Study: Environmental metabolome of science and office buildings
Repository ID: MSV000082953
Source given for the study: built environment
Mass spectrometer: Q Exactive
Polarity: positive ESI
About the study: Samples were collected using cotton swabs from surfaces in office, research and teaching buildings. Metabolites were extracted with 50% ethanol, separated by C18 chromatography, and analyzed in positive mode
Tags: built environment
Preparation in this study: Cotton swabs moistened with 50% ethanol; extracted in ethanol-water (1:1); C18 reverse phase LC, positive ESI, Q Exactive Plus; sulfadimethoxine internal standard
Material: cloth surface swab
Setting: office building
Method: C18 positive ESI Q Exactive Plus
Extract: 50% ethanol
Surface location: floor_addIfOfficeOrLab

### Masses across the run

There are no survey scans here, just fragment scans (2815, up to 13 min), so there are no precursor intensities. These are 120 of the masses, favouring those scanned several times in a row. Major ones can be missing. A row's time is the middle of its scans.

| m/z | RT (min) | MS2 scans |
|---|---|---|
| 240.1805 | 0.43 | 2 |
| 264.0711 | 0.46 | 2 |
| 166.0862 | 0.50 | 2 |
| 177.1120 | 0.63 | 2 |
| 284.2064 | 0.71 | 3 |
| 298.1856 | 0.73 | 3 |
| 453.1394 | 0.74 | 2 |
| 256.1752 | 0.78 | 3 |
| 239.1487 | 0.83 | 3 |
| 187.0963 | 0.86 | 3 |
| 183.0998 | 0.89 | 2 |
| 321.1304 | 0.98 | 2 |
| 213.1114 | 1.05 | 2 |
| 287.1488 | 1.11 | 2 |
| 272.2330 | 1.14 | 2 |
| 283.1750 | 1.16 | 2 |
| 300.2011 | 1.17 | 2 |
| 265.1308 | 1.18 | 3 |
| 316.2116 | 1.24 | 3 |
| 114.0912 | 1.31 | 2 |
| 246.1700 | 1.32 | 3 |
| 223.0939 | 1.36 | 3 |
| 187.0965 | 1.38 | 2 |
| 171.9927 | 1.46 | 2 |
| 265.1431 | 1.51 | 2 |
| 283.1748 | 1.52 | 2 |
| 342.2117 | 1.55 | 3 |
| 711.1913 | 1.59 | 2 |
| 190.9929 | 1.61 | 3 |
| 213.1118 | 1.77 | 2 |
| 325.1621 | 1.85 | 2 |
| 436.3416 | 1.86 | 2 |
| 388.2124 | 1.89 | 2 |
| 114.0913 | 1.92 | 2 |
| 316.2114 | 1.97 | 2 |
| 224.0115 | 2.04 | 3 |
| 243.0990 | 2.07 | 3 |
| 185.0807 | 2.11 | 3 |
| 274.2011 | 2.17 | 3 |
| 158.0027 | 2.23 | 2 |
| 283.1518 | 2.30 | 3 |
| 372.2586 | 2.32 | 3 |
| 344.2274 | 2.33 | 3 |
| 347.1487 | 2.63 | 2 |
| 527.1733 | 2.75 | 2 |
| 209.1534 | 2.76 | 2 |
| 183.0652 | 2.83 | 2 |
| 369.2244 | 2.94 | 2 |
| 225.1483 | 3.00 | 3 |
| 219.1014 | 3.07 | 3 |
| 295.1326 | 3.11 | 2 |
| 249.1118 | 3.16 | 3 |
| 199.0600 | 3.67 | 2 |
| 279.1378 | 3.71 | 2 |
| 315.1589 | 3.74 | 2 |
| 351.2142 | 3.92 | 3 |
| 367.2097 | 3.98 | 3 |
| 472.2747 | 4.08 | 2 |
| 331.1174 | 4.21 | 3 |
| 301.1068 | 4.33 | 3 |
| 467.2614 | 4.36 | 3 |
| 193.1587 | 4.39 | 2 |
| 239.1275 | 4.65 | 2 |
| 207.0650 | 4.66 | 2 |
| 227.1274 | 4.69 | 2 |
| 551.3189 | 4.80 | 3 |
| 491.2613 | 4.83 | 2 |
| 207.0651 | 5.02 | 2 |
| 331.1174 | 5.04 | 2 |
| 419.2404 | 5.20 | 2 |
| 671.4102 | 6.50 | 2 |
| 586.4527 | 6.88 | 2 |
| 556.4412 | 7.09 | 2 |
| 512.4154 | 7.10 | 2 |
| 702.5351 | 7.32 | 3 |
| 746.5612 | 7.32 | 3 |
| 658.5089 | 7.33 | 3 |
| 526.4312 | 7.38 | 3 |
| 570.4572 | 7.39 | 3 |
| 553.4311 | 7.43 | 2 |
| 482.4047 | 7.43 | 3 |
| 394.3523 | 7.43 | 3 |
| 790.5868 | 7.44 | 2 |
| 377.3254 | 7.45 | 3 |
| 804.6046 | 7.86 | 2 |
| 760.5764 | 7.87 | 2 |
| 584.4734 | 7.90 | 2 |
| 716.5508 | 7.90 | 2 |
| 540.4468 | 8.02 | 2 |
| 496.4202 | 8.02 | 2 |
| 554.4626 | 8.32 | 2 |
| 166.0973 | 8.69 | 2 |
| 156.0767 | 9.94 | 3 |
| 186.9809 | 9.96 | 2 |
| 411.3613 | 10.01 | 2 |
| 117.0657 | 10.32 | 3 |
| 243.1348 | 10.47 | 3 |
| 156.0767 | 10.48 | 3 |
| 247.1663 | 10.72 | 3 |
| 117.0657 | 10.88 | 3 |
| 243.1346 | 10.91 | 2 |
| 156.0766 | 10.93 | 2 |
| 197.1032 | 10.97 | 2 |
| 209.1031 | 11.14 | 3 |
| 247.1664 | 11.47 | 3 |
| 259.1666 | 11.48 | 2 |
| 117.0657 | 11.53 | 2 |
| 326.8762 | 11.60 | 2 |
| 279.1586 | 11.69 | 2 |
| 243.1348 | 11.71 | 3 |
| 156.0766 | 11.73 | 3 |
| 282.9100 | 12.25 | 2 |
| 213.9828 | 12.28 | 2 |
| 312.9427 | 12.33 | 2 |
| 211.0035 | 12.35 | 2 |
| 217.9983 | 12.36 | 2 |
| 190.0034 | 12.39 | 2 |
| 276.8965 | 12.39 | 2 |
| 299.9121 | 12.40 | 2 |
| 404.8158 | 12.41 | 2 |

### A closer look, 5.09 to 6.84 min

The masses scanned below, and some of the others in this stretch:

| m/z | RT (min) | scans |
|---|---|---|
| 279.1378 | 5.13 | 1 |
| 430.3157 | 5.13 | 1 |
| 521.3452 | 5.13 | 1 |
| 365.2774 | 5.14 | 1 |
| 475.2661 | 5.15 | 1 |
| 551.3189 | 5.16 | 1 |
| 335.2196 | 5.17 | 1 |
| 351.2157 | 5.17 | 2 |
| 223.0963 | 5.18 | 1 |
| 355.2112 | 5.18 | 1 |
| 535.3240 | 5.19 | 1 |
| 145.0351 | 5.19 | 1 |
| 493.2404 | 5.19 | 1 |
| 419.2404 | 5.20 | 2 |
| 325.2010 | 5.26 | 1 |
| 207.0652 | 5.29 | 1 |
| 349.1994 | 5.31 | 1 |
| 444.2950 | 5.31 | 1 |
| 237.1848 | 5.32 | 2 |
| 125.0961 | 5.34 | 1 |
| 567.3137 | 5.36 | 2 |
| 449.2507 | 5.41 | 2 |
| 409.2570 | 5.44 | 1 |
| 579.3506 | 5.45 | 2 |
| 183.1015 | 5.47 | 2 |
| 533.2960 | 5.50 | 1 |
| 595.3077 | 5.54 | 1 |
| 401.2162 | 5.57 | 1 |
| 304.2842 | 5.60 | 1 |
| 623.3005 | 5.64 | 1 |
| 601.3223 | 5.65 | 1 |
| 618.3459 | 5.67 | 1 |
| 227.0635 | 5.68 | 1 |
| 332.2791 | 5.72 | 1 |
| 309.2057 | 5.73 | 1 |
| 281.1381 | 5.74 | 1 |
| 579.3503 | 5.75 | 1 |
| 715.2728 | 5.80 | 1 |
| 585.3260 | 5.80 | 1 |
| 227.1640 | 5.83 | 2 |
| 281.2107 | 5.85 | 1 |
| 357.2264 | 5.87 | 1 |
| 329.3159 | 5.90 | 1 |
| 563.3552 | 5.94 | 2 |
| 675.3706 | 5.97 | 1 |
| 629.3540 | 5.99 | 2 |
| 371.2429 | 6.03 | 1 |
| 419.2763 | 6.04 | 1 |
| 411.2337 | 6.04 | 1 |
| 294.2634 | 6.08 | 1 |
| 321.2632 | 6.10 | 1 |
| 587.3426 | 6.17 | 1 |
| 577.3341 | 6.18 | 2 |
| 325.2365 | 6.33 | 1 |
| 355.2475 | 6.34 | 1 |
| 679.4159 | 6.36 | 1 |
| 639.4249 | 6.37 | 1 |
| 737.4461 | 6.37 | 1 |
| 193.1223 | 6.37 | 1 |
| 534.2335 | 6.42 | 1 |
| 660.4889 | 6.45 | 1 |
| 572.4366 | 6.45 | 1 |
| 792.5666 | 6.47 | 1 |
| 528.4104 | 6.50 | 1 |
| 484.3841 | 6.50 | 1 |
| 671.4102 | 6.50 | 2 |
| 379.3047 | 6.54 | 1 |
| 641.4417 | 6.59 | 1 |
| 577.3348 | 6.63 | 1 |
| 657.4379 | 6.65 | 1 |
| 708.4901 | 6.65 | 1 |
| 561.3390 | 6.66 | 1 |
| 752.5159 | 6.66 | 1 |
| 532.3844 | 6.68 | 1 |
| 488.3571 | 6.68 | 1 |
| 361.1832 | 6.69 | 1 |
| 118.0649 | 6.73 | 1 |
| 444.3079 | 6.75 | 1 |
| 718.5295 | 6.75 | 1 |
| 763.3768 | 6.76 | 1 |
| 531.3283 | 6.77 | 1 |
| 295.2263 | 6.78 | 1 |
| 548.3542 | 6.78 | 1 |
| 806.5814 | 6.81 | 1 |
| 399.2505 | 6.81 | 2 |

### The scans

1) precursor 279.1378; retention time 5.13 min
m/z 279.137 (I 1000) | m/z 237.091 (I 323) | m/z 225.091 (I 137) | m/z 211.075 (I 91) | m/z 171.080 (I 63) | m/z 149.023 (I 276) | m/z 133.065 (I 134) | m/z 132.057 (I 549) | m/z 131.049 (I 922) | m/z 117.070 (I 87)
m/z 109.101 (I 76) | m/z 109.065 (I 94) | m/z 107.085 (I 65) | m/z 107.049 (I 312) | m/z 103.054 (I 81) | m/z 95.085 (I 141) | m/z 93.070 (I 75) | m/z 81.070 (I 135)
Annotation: Tentative composition C19H19O2+.
Annotated peaks:
- 279.137 = C19H19O2+ (precursor)
- 237.091 = C16H13O2+
- 225.091 = C15H13O2+
- 211.075 = C14H11O2+
- 171.080 = C12H11O+
- 133.065 = C9H9O+
- 132.057 = C9H8O+•
- 131.049 = C9H7O+
- 117.070 = C9H9+
- 109.101 = C8H13+
- 109.065 = C7H9O+
- 107.085 = C8H11+
- 107.049 = C7H7O+
- 103.054 = C8H7+
- 95.085 = C7H11+
- 93.070 = C7H9+
- 81.070 = C6H9+

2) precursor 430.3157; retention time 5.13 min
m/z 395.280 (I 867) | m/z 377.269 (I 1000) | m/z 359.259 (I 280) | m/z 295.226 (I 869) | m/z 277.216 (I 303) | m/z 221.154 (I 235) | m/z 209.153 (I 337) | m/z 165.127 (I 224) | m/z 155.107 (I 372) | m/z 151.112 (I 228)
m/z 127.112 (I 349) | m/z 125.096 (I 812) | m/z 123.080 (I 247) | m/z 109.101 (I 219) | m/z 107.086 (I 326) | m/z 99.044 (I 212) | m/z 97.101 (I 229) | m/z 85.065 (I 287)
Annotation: Likely formula C23H40O6 ([M+NH4]+, ion C23H44NO6+).
Annotated peaks:
- 377.269 = C23H37O4+
- 359.259 = C23H35O3+
- 295.226 = C18H31O3+
- 221.154 = C14H21O2+
- 209.153 = C13H21O2+
- 165.127 = C11H17O+
- 155.107 = C9H15O2+
- 151.112 = C10H15O+
- 127.112 = C8H15O+
- 125.096 = C8H13O+
- 123.080 = C8H11O+
- 109.101 = C8H13+
- 107.086 = C8H11+
- 99.044 = C5H7O2+
- 97.101 = C7H13+
- 85.065 = C5H9O+

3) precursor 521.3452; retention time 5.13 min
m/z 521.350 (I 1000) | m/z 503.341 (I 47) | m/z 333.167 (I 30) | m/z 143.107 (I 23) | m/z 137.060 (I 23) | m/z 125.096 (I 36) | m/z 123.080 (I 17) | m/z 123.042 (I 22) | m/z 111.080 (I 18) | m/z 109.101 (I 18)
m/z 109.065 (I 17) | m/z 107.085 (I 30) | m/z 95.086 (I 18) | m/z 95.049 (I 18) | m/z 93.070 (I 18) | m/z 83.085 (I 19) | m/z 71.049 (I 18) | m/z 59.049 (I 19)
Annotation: By mass alone: 143.107 C8H15O2+, 125.096 C8H13O+, 123.080 C8H11O+, 111.080 C7H11O+, 109.101 C8H13+, 109.065 C7H9O+, 107.085 C8H11+, 95.086 C7H11+, 95.049 C6H7O+, 93.070 C7H9+, 83.085 C6H11+, 71.049 C4H7O+, 59.049 C3H7O+. Formula: undetermined. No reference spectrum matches.

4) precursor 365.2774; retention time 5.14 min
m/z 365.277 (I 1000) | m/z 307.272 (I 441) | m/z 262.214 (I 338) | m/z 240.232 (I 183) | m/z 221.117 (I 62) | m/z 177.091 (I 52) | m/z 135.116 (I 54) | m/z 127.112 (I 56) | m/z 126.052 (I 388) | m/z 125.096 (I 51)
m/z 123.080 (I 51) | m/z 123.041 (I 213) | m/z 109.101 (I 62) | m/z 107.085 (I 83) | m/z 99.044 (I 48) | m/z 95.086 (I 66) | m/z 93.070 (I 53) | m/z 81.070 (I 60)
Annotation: Likely Lauramidopropyl betaine, CCCCCCCCCCCC(=O)NCCC[N+](C)(C)CC(=O)[O-] or a close isomer (C19H38N2O3, [M+Na]+).
Annotated peaks:
- 365.277 = C19H38N2NaO3+ (precursor)
- 307.272 = C17H36N2NaO+
- 262.214 = C15H29NNaO+
- 240.232 = C15H30NO+
- 177.091 = C11H13O2+
- 135.116 = C10H15+
- 127.112 = C8H15O+
- 126.052 = C4H9NNaO2+
- 125.096 = C8H13O+
- 123.080 = C8H11O+
- 123.041 = C5H8NaO2+
- 109.101 = C8H13+
- 107.085 = C8H11+
- 99.044 = C5H7O2+
- 95.086 = C7H11+
- 93.070 = C7H9+
- 81.070 = C6H9+

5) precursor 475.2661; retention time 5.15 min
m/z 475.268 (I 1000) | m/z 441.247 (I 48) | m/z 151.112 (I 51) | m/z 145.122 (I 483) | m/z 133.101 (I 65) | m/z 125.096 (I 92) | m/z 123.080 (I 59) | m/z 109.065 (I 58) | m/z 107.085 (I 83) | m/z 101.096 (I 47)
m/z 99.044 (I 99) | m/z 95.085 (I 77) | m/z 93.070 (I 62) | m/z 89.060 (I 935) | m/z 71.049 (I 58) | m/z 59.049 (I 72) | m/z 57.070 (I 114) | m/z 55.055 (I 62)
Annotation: Likely formula C20H43O10P ([M+H]+, ion C20H44O10P+). Likely class: Organic phosphoric acids and derivatives. A better scan would help confirm this.
Annotated peaks:
- 475.268 = C20H44O10P+ (precursor)
- 151.112 = C10H15O+
- 145.122 = C8H17O2+
- 133.101 = C10H13+
- 125.096 = C8H13O+
- 123.080 = C8H11O+
- 109.065 = C7H9O+
- 107.085 = C8H11+
- 101.096 = C6H13O+
- 99.044 = C5H7O2+
- 95.085 = C7H11+
- 93.070 = C7H9+
- 89.060 = C4H9O2+
- 71.049 = C4H7O+
- 59.049 = C3H7O+
- 57.070 = C4H9+
- 55.055 = C4H7+

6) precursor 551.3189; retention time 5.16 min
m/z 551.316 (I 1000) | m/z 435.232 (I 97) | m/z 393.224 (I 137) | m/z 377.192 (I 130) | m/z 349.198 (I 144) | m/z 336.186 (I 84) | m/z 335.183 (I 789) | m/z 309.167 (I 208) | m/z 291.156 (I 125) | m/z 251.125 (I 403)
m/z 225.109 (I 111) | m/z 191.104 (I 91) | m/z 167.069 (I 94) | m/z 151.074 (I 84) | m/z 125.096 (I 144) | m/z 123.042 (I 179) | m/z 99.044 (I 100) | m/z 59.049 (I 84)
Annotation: Tentative composition C28H48NaO9+.
Annotated peaks:
- 551.316 = C28H48NaO9+ (precursor)
- 393.224 = C20H34NaO6+
- 377.192 = C19H30NaO6+
- 349.198 = C18H30NaO5+
- 335.183 = C17H28NaO5+
- 309.167 = C15H26NaO5+
- 291.156 = C15H24NaO4+
- 251.125 = C12H20NaO4+
- 225.109 = C10H18NaO4+
- 191.104 = C10H16NaO2+
- 151.074 = C7H12NaO2+
- 125.096 = C8H13O+
- 123.042 = C5H8NaO2+
- 99.044 = C5H7O2+
- 59.049 = C3H7O+

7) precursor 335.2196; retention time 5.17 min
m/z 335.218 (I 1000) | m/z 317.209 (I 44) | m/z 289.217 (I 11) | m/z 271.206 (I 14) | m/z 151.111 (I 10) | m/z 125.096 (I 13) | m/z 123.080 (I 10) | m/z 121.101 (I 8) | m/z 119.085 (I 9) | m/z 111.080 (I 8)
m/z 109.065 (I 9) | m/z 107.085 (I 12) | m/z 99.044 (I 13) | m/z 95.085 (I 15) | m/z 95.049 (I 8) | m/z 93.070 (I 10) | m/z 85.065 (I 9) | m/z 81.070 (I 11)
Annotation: Tentative composition C18H32NaO4+.
Annotated peaks:
- 335.218 = C18H32NaO4+ (precursor)
- 317.209 = C18H30NaO3+
- 151.111 = C10H15O+
- 125.096 = C8H13O+
- 123.080 = C8H11O+
- 121.101 = C9H13+
- 119.085 = C9H11+
- 111.080 = C7H11O+
- 109.065 = C7H9O+
- 107.085 = C8H11+
- 99.044 = C5H7O2+
- 95.085 = C7H11+
- 95.049 = C6H7O+
- 93.070 = C7H9+
- 85.065 = C5H9O+
- 81.070 = C6H9+

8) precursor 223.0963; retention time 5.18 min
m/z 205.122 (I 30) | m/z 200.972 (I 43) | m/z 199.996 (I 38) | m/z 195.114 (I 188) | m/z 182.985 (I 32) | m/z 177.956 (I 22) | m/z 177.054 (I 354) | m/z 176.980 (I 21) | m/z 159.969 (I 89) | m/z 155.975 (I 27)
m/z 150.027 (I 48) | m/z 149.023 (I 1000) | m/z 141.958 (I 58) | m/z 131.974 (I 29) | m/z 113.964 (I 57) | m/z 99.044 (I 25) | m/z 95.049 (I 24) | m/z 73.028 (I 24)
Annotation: Tentatively Diethyl phthalate, CCOC(=O)c1ccccc1C(=O)OCC (C12H14O4, [M+H]+). A better scan would help confirm this.
Possible structures for C12H14O4 [M+H]+ (probability):
- Diethyl phthalate, CCOC(=O)c1ccccc1C(=O)OCC, p=0.61
- 3,3-diethoxy-2-benzofuran-1-one, CCOC1(OCC)OC(=O)c2ccccc21, p=0.03
- 2,2-diethoxy-1-benzofuran-3-one, CCOC1(OCC)Oc2ccccc2C1=O, p=0.03
- not listed, p=0.33
Annotated peaks:
- 177.054 = C10H9O3+
- 149.023 = C8H5O3+

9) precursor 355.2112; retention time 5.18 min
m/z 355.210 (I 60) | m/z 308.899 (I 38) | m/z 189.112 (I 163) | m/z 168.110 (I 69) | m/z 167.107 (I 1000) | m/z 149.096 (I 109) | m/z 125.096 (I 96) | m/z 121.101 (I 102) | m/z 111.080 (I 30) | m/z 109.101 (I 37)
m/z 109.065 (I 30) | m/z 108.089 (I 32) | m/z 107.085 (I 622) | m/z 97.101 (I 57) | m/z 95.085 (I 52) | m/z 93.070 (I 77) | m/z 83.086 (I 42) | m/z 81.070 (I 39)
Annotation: Likely formula C19H30O6 ([M+H]+, ion C19H31O6+).
Annotated peaks:
- 355.210 = C19H31O6+ (precursor)
- 189.112 = C9H17O4+
- 167.107 = C10H15O2+
- 149.096 = C10H13O+
- 125.096 = C8H13O+
- 121.101 = C9H13+
- 107.085 = C8H11+
- 97.101 = C7H13+
- 95.085 = C7H11+
- 93.070 = C7H9+
- 83.086 = C6H11+

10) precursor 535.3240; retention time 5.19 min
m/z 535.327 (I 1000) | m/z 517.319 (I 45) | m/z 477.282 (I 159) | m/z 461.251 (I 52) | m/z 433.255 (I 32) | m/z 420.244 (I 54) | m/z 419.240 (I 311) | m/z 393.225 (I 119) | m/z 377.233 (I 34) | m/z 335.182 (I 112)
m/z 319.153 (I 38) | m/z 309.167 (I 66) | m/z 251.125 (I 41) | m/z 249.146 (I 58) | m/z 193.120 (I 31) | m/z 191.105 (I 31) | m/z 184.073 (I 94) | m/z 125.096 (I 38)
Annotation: By mass alone: 125.096 C8H13O+. Formula: undetermined. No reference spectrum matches.

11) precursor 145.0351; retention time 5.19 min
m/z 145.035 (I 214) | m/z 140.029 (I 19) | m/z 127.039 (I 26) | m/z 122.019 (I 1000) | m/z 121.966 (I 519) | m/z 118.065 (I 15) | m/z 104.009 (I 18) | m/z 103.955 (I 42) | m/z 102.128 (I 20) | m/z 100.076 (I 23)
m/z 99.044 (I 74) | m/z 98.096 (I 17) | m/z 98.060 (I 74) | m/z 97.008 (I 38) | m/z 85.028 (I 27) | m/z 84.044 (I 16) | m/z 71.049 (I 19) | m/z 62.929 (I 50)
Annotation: By mass alone: 99.044 C5H7O2+. Formula: undetermined. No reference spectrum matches.

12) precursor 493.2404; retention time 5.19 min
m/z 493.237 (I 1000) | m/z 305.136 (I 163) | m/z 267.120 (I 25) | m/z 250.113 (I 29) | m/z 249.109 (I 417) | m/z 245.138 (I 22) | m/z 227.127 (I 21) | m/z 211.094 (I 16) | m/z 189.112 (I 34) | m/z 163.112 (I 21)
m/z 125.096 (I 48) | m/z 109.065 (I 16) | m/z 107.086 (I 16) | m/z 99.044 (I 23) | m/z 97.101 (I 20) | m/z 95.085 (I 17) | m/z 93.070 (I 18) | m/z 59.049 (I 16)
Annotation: By mass alone: 163.112 C11H15O+, 125.096 C8H13O+, 99.044 C5H7O2+. Tentative formulas, best first: C24H38NaO9+, score 0.31. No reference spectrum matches.

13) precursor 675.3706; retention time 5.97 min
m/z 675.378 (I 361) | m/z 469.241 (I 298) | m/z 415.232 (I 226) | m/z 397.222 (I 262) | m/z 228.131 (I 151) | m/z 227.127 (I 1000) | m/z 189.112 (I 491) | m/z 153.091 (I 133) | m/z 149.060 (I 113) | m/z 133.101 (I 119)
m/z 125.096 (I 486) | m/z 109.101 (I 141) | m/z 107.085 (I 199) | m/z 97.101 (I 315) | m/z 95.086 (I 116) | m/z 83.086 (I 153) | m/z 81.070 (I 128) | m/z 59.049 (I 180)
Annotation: By mass alone: 153.091 C9H13O2+, 133.101 C10H13+, 125.096 C8H13O+, 109.101 C8H13+, 107.085 C8H11+, 97.101 C7H13+, 95.086 C7H11+, 83.086 C6H11+, 81.070 C6H9+, 59.049 C3H7O+. Tentative formulas, best first: C32H55N2O13+, score 0.10. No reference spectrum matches.

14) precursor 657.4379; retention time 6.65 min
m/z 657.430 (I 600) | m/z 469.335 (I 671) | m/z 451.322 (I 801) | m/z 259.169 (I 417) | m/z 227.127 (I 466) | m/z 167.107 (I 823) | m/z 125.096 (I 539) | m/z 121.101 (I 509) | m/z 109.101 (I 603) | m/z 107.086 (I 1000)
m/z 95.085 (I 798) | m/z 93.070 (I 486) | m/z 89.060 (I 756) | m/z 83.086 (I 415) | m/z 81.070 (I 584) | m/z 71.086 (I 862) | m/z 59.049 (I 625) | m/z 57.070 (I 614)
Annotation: By mass alone: 167.107 C10H15O2+, 125.096 C8H13O+, 121.101 C9H13+, 109.101 C8H13+, 107.086 C8H11+, 95.085 C7H11+, 93.070 C7H9+, 89.060 C4H9O2+, 83.086 C6H11+, 81.070 C6H9+, 71.086 C5H11+, 59.049 C3H7O+, 57.070 C4H9+. Formula: undetermined. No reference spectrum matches.

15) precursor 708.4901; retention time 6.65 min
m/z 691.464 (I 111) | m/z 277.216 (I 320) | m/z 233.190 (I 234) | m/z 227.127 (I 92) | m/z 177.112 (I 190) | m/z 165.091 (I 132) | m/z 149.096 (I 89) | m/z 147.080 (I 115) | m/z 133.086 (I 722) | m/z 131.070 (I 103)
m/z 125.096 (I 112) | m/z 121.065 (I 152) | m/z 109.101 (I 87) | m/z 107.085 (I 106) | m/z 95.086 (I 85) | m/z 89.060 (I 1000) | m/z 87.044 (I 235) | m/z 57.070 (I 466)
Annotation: Tentatively Octoxynol-11, CC(C)(C)CC(C)(C)c1ccc(OCCOCCOCCOCCOCCOCCOCCOCCOCCOCCOCCO)cc1 (C36H66O12, [M+NH4]+). Likely class: Benzene and substituted derivatives.
Possible structures for C36H66O12 [M+NH4]+ (probability):
- Octoxynol-11, CC(C)(C)CC(C)(C)c1ccc(OCCOCCOCCOCCOCCOCCOCCOCCOCCOCCOCCO)cc1, p=0.63
- CCCCCCCCc1ccc(OCCOCCOCCOCCOCCOCCOCCOCCOCCOCCOCCO)cc1, p=0.03
- not listed, p=0.34
Annotated peaks:
- 691.464 = C36H67O12+
- 277.216 = C18H29O2+
- 233.190 = C16H25O+
- 227.127 = C12H19O4+
- 177.112 = C8H17O4+
- 165.091 = C10H13O2+
- 149.096 = C10H13O+
- 147.080 = C10H11O+
- 133.086 = C6H13O3+
- 131.070 = C6H11O3+
- 125.096 = C8H13O+
- 121.065 = C8H9O+
- 109.101 = C8H13+
- 107.085 = C8H11+
- 95.086 = C7H11+
- 89.060 = C4H9O2+
- 87.044 = C4H7O2+
- 57.070 = C4H9+

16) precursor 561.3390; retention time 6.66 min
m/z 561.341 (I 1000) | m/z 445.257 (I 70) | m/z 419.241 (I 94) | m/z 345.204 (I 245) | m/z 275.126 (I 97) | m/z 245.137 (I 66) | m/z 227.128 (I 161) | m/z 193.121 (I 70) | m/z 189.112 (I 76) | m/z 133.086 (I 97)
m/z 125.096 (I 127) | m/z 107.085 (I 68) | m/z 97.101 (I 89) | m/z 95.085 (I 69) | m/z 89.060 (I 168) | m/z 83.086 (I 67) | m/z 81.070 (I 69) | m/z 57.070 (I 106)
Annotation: Tentative composition C30H50NaO8+.
Annotated peaks:
- 561.341 = C30H50NaO8+ (precursor)
- 445.257 = C24H38NaO6+
- 419.241 = C22H36NaO6+
- 345.204 = C19H30NaO4+
- 275.126 = C14H20NaO4+
- 245.137 = C12H21O5+
- 227.128 = C12H19O4+
- 189.112 = C9H17O4+
- 125.096 = C8H13O+
- 107.085 = C8H11+
- 97.101 = C7H13+
- 95.085 = C7H11+
- 83.086 = C6H11+
- 81.070 = C6H9+
- 57.070 = C4H9+

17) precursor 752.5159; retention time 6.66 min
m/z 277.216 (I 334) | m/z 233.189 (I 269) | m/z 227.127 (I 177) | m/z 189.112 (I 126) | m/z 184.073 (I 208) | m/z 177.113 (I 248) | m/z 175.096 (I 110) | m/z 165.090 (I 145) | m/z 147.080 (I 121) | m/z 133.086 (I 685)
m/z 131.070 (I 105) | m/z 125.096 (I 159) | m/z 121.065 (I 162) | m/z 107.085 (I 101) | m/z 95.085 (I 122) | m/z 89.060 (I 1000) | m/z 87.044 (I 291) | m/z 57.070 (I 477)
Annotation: [M+NH4]+ of C38H70O13, probably CC(C)(C)CC(C)(C)c1ccc(OCCOCCOCCOCCOCCOCCOCCOCCOCCOCCOCCOCCO)cc1. Likely class: Benzene and substituted derivatives.
Possible structures for C38H70O13 [M+NH4]+ (probability):
- CC(C)(C)CC(C)(C)c1ccc(OCCOCCOCCOCCOCCOCCOCCOCCOCCOCCOCCOCCO)cc1, p=0.71
- CCCCCCCCc1ccc(OCCOCCOCCOCCOCCOCCOCCOCCOCCOCCOCCOCCO)cc1, p=0.04
- not listed, p=0.25
Annotated peaks:
- 277.216 = C18H29O2+ from *CCOCCOc1ccc(C(C)(C)CC(C)(C)C)cc1
- 233.189 = C16H25O+ from *CCOc1ccc(C(C)(C)CC(C)(C)C)cc1
- 227.127 = C12H19O4+
- 189.112 = C9H17O4+
- 177.113 = C8H17O4+ from *CCOCCOCCOCCO
- 175.096 = C8H15O4+
- 165.090 = C10H13O2+
- 147.080 = C10H11O+
- 133.086 = C6H13O3+ from *CCOCCOCCO
- 131.070 = C6H11O3+
- 125.096 = C8H13O+
- 121.065 = C8H9O+
- 107.085 = C8H11+
- 95.085 = C7H11+
- 89.060 = C4H9O2+ from *CCOCCO
- 87.044 = C4H7O2+
- 57.070 = C4H9+ from *C(C)(C)C

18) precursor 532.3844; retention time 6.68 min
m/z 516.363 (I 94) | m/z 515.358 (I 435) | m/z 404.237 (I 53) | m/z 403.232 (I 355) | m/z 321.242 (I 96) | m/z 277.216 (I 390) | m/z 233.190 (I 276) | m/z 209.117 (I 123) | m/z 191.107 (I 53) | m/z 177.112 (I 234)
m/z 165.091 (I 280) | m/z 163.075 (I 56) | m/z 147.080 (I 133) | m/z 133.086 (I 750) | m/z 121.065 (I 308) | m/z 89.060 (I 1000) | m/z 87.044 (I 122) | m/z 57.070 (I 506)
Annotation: [M+NH4]+ of C28H50O8, probably CC(C)(C)CC(C)(C)c1ccc(OCCOCCOCCOCCOCCOCCOCCO)cc1.
Possible structures for C28H50O8 [M+NH4]+ (probability):
- CC(C)(C)CC(C)(C)c1ccc(OCCOCCOCCOCCOCCOCCOCCO)cc1, p=0.74
- not listed, p=0.26
Annotated peaks:
- 515.358 = C28H51O8+
- 403.232 = C20H35O8+ from *c1ccc(OCCOCCOCCOCCOCCOCCOCCO)cc1
- 277.216 = C18H29O2+ from *CCOCCOc1ccc(C(C)(C)CC(C)(C)C)cc1
- 233.190 = C16H25O+ from *CCOc1ccc(C(C)(C)CC(C)(C)C)cc1
- 209.117 = C12H17O3+
- 191.107 = C12H15O2+
- 165.091 = C10H13O2+
- 163.075 = C10H11O2+
- 147.080 = C10H11O+
- 121.065 = C8H9O+
- 87.044 = C4H7O2+
- 57.070 = C4H9+ from *C(C)(C)C

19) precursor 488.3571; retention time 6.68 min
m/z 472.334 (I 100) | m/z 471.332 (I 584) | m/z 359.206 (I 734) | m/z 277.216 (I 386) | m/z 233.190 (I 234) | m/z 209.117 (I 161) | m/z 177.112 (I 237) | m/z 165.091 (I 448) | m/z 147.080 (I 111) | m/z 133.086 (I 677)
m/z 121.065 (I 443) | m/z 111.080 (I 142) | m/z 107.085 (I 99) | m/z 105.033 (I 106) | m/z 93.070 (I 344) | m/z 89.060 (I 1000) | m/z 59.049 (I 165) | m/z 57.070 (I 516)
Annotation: [M+NH4]+ of C26H46O7, probably CC(C)(C)CC(C)(C)c1ccc(OCCOCCOCCOCCOCCOCCO)cc1. Likely class: Benzene and substituted derivatives.
Possible structures for C26H46O7 [M+NH4]+ (probability):
- CC(C)(C)CC(C)(C)c1ccc(OCCOCCOCCOCCOCCOCCO)cc1, p=0.76
- not listed, p=0.24
Annotated peaks:
- 471.332 = C26H47O7+
- 359.206 = C18H31O7+ from *c1ccc(OCCOCCOCCOCCOCCOCCO)cc1
- 233.190 = C16H25O+ from *CCOc1ccc(C(C)(C)CC(C)(C)C)cc1
- 209.117 = C12H17O3+
- 165.091 = C10H13O2+
- 147.080 = C10H11O+
- 121.065 = C8H9O+
- 111.080 = C7H11O+
- 107.085 = C8H11+
- 105.033 = C7H5O+
- 93.070 = C7H9+
- 59.049 = C3H7O+
- 57.070 = C4H9+ from *C(C)(C)C

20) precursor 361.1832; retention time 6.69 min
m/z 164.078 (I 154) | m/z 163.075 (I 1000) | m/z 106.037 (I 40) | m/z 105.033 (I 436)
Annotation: Tentative composition C20H26NO5+. The selected precursor is its M+1 isotope peak.

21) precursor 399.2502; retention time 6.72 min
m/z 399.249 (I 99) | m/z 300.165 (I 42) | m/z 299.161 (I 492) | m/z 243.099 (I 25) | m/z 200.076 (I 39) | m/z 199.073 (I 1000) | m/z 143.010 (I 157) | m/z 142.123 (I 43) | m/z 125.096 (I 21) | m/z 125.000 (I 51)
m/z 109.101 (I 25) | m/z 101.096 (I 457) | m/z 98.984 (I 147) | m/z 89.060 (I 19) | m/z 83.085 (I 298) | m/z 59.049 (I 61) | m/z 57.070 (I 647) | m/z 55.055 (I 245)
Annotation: [M+H]+ of C18H39O7P, probably Tri(butoxyethyl)phosphate, CCCCOCCOP(=O)(OCCOCCCC)OCCOCCCC. Likely class: Organic phosphoric acids and derivatives.
Possible structures for C18H39O7P [M+H]+ (probability):
- Tri(butoxyethyl)phosphate, CCCCOCCOP(=O)(OCCOCCCC)OCCOCCCC, p=0.80
- not listed, p=0.20
Annotated peaks:
- 399.249 = C18H40O7P+ (precursor)
- 299.161 = C12H28O6P+ from *OP(=O)(OCCOCCCC)OCCOCCCC
- 199.073 = C6H16O5P+
- 143.010 = C2H8O5P+
- 125.000 = C2H6O4P+
- 101.096 = C6H13O+ from *CCOCCCC
- 98.984 = H4O4P+
- 83.085 = C6H11+
- 59.049 = C3H7O+
- 57.070 = C4H9+ from *CCCC
- 55.055 = C4H7+

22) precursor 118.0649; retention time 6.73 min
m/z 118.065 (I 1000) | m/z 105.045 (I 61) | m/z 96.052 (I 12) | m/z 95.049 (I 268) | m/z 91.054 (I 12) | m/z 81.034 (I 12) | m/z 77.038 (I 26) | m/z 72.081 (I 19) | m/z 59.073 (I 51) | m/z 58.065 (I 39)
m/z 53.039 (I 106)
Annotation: Tentative composition C8H8N+.

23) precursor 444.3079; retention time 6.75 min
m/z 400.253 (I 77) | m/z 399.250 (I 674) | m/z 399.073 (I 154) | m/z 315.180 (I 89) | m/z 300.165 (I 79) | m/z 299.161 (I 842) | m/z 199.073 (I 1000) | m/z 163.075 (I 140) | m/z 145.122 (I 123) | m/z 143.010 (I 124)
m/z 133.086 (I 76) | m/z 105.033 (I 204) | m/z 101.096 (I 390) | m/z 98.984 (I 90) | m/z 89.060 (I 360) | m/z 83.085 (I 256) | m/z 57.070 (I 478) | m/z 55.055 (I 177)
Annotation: Likely formula C20H43O7P ([M+NH4]+, ion C20H47NO7P+).
Annotated peaks:
- 399.250 = C18H40O7P+
- 299.161 = C12H28O6P+
- 199.073 = C6H16O5P+
- 163.075 = C10H11O2+
- 145.122 = C8H17O2+
- 143.010 = C2H8O5P+
- 133.086 = C6H13O3+
- 105.033 = C7H5O+
- 101.096 = C6H13O+
- 98.984 = H4O4P+
- 89.060 = C4H9O2+
- 83.085 = C6H11+
- 57.070 = C4H9+
- 55.055 = C4H7+

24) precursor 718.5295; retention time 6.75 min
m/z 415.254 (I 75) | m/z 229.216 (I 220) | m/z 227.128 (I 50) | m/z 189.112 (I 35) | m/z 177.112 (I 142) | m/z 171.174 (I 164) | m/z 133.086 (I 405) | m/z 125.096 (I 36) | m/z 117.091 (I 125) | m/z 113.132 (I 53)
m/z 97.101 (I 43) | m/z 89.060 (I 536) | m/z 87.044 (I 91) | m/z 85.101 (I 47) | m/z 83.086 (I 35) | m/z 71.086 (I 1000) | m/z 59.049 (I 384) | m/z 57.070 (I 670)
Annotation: Tentative composition C35H76NO13+.
Possible structures for C35H72O13 [M+NH4]+ (probability):
- CCCCCCCCOCC(C)OCC(C)OCC(C)OCCOCCOCCOCCOCCOCCOCCOCCOCCO (in silico), p=0.21
- not listed, p=0.79
Annotated peaks:
- 415.254 = C18H39O10+
- 229.216 = C14H29O2+
- 227.128 = C12H19O4+
- 177.112 = C8H17O4+
- 171.174 = C11H23O+
- 133.086 = C6H13O3+
- 117.091 = C6H13O2+
- 113.132 = C8H17+
- 97.101 = C7H13+
- 89.060 = C4H9O2+
- 87.044 = C4H7O2+
- 85.101 = C6H13+
- 71.086 = C5H11+
- 59.049 = C3H7O+
- 57.070 = C4H9+

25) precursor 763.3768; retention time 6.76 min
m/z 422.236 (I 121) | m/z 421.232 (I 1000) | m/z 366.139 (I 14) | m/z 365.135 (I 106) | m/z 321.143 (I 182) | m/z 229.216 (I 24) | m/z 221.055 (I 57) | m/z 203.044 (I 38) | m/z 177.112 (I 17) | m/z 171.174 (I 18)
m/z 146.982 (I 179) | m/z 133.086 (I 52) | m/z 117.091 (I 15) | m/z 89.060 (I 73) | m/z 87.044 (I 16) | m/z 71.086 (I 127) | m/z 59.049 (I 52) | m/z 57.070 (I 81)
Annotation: By mass alone: 133.086 C6H13O3+, 89.060 C4H9O2+, 71.086 C5H11+, 59.049 C3H7O+, 57.070 C4H9+. Formula: undetermined. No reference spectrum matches.

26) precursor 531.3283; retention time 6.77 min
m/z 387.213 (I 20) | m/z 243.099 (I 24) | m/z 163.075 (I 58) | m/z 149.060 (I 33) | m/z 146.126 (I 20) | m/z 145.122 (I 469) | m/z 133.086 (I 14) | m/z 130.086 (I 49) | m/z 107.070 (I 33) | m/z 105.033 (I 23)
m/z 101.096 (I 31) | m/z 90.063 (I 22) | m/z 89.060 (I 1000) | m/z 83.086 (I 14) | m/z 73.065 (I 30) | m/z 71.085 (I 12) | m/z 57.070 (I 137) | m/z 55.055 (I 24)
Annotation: Tentatively tris[2-(2-butoxyethoxy)ethyl] phosphate, CCCCOCCOCCOP(=O)(OCCOCCOCCCC)OCCOCCOCCCC (C24H51O10P, [M+H]+). Likely class: Organic phosphoric acids and derivatives.
Possible structures for C24H51O10P [M+H]+ (probability):
- tris[2-(2-butoxyethoxy)ethyl] phosphate, CCCCOCCOCCOP(=O)(OCCOCCOCCCC)OCCOCCOCCCC, p=0.64
- CC(C)COCCOCCOP(=O)(OCCOCCOCC(C)C)OCCOCCOCC(C)C (in silico), p=0.03
- not listed, p=0.33
Annotated peaks:
- 163.075 = C10H11O2+
- 145.122 = C8H17O2+
- 89.060 = C4H9O2+
- 57.070 = C4H9+

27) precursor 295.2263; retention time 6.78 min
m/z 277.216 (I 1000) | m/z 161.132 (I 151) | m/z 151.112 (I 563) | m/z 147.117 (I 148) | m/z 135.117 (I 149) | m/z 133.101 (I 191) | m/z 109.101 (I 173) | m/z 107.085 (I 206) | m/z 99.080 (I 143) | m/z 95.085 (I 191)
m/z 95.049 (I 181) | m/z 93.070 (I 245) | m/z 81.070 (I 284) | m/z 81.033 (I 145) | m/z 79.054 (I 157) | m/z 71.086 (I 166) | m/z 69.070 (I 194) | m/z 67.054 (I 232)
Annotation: Likely formula C18H30O3 ([M+H]+, ion C18H31O3+). Likely class: Fatty Acyls.
Annotated peaks:
- 277.216 = C18H29O2+
- 161.132 = C12H17+
- 151.112 = C10H15O+
- 147.117 = C11H15+
- 135.117 = C10H15+
- 133.101 = C10H13+
- 109.101 = C8H13+
- 107.085 = C8H11+
- 99.080 = C6H11O+
- 95.085 = C7H11+
- 95.049 = C6H7O+
- 93.070 = C7H9+
- 81.070 = C6H9+
- 81.033 = C5H5O+
- 79.054 = C6H7+
- 71.086 = C5H11+
- 69.070 = C5H9+
- 67.054 = C5H7+

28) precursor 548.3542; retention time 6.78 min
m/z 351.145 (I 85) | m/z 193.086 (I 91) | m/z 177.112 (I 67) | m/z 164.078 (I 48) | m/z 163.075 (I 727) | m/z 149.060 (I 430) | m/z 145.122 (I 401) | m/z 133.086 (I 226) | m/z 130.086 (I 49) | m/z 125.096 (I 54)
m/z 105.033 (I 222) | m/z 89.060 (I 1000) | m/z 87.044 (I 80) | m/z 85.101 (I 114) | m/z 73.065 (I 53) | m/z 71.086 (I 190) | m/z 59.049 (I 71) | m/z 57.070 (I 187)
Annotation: Elutes with scan 26, and together they fit one molecule, C24H51O10P, as [M+H]+ there and [M+NH4]+ here. That would make the ion C24H55NO10P+.
Annotated peaks:
- 193.086 = C11H13O3+
- 177.112 = C8H17O4+
- 163.075 = C10H11O2+
- 149.060 = C9H9O2+
- 145.122 = C8H17O2+
- 133.086 = C6H13O3+
- 125.096 = C8H13O+
- 105.033 = C7H5O+
- 89.060 = C4H9O2+
- 87.044 = C4H7O2+
- 85.101 = C6H13+
- 73.065 = C4H9O+
- 71.086 = C5H11+
- 59.049 = C3H7O+
- 57.070 = C4H9+

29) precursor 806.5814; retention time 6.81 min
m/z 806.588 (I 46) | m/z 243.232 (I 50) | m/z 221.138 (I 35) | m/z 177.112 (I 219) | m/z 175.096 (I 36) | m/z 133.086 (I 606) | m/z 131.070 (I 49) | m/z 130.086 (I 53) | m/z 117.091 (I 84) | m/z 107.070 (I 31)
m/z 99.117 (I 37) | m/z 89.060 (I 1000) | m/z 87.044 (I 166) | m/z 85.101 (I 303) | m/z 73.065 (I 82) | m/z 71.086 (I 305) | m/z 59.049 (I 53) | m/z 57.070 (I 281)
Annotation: Tentatively CCCCCCCCCCCOCCOCCOCCOCCOCCOCCOCCOCCOCCOCCOCCOCCOCCOCCO or a related isomer (C39H80O15, [M+NH4]+). Likely class: Organooxygen compounds.
Possible structures for C39H80O15 [M+NH4]+ (probability):
- CCCCCCCCCCCOCCOCCOCCOCCOCCOCCOCCOCCOCCOCCOCCOCCOCCOCCO, p=0.38
- not listed, p=0.62
Annotated peaks:
- 806.588 = C39H84NO15+ (precursor)
- 243.232 = C15H31O2+
- 177.112 = C8H17O4+
- 133.086 = C6H13O3+
- 131.070 = C6H11O3+
- 117.091 = C6H13O2+
- 89.060 = C4H9O2+
- 87.044 = C4H7O2+
- 85.101 = C6H13+
- 73.065 = C4H9O+
- 71.086 = C5H11+
- 59.049 = C3H7O+
- 57.070 = C4H9+

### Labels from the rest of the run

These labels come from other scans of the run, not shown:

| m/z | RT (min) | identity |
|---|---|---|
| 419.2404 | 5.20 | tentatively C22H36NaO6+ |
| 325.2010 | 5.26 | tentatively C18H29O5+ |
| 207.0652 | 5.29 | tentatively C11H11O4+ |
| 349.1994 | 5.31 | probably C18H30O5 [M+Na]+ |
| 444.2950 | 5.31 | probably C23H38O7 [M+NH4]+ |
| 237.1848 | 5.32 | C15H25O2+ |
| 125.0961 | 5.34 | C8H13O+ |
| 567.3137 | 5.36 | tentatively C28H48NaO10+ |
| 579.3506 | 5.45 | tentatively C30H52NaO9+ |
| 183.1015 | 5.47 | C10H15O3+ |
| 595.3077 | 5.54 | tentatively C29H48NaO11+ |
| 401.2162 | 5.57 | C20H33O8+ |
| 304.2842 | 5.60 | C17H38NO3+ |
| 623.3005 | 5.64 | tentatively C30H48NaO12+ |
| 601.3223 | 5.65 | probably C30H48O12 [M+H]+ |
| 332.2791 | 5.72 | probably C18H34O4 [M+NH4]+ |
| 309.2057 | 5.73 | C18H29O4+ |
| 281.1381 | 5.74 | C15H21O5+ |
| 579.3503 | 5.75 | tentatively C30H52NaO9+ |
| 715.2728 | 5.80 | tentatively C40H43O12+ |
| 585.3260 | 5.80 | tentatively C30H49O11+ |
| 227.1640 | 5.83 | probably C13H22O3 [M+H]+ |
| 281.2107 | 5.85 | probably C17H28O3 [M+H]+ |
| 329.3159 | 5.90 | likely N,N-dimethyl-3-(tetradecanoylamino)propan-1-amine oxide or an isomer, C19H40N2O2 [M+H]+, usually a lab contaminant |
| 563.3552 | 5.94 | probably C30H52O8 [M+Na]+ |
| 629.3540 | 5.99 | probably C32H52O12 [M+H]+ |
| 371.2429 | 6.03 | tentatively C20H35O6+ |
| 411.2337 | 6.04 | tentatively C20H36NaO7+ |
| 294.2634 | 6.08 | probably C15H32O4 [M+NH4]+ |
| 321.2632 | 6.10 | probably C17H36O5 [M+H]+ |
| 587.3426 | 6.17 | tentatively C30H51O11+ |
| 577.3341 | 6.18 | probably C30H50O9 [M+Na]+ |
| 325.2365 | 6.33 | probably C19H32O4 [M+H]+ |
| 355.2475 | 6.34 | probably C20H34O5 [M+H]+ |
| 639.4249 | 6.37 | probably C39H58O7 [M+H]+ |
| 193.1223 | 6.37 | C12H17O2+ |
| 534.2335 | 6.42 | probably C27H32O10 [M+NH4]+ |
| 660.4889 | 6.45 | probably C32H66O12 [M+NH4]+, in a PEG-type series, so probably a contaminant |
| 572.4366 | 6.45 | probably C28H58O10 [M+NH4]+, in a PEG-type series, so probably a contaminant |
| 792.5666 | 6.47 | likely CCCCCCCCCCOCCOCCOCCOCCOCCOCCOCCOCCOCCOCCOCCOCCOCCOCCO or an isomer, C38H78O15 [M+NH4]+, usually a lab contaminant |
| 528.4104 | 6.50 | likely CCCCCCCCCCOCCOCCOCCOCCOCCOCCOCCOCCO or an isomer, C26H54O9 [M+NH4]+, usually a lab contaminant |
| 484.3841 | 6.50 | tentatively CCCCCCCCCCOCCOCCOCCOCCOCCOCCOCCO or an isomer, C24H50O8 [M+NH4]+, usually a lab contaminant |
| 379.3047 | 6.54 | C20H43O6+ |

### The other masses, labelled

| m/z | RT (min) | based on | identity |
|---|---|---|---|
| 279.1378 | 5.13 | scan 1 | tentatively C19H19O2+ |
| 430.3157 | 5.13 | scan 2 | probably C23H40O6 [M+NH4]+ |
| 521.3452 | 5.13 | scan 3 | unassigned |
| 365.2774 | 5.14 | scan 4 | likely Lauramidopropyl betaine or an isomer, C19H38N2O3 [M+Na]+, usually a lab contaminant |
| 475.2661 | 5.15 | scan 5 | probably C20H43O10P [M+H]+ |
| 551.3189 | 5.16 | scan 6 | tentatively C28H48NaO9+ |
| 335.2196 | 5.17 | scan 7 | tentatively C18H32NaO4+ |
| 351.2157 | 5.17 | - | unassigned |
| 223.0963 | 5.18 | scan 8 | tentatively Diethyl phthalate, C12H14O4 [M+H]+, usually a lab contaminant |
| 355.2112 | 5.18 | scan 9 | probably C19H30O6 [M+H]+ |
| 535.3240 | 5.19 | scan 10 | unassigned |
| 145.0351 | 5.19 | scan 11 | unassigned |
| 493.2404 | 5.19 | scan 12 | unassigned |
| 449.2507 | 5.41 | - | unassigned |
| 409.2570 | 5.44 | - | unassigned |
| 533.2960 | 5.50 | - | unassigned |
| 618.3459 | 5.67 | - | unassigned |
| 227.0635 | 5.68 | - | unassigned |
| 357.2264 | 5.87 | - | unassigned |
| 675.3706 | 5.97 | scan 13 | unassigned |
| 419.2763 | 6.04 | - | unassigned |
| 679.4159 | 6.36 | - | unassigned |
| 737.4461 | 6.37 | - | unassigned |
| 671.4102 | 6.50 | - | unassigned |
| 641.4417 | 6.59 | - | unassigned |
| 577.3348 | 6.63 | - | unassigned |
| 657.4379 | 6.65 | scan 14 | unassigned |
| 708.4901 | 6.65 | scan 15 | tentatively Octoxynol-11, C36H66O12 [M+NH4]+, usually a lab contaminant |
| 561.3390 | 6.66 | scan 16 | tentatively C30H50NaO8+ |
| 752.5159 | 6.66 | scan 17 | likely CC(C)(C)CC(C)(C)c1ccc(OCCOCCOCCOCCOCCOCCOCCOCCOCCOCCOCCOCCO)cc1, C38H70O13 [M+NH4]+, usually a lab contaminant |
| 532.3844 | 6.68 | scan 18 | likely CC(C)(C)CC(C)(C)c1ccc(OCCOCCOCCOCCOCCOCCOCCO)cc1, C28H50O8 [M+NH4]+, usually a lab contaminant |
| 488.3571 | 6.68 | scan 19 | likely CC(C)(C)CC(C)(C)c1ccc(OCCOCCOCCOCCOCCOCCO)cc1, C26H46O7 [M+NH4]+, usually a lab contaminant |
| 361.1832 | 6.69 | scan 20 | perhaps an isotope peak of C20H26NO5+ |
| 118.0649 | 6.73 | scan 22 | tentatively C8H8N+ |
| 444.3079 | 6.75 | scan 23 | probably C20H43O7P [M+NH4]+ |
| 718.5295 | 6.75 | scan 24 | tentatively C35H76NO13+, in a PEG-type series, so probably a contaminant |
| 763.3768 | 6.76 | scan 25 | unassigned |
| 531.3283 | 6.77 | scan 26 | tentatively tris[2-(2-butoxyethoxy)ethyl] phosphate, C24H51O10P [M+H]+, usually a lab contaminant |
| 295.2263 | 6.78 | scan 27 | probably C18H30O3 [M+H]+ |
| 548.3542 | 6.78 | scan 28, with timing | probably [M+NH4]+ of the molecule that gives 531.3283 (tentatively tris[2-(2-butoxyethoxy)ethyl] phosphate), usually a lab contaminant |
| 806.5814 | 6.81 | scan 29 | tentatively CCCCCCCCCCCOCCOCCOCCOCCOCCOCCOCCOCCOCCOCCOCCOCCOCCOCCO or an isomer, C39H80O15 [M+NH4]+, usually a lab contaminant |
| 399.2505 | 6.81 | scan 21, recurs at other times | likely Tri(butoxyethyl)phosphate, C18H39O7P [M+H]+, usually a lab contaminant (perhaps background, or a peak's tail) |

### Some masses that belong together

- At 6.77 min, 2 masses probably come from one molecule, tentatively tris[2-(2-butoxyethoxy)ethyl] phosphate (C24H51O10P), usually a lab contaminant: 531.3283 [M+H]+ and 548.3542 [M+NH4]+.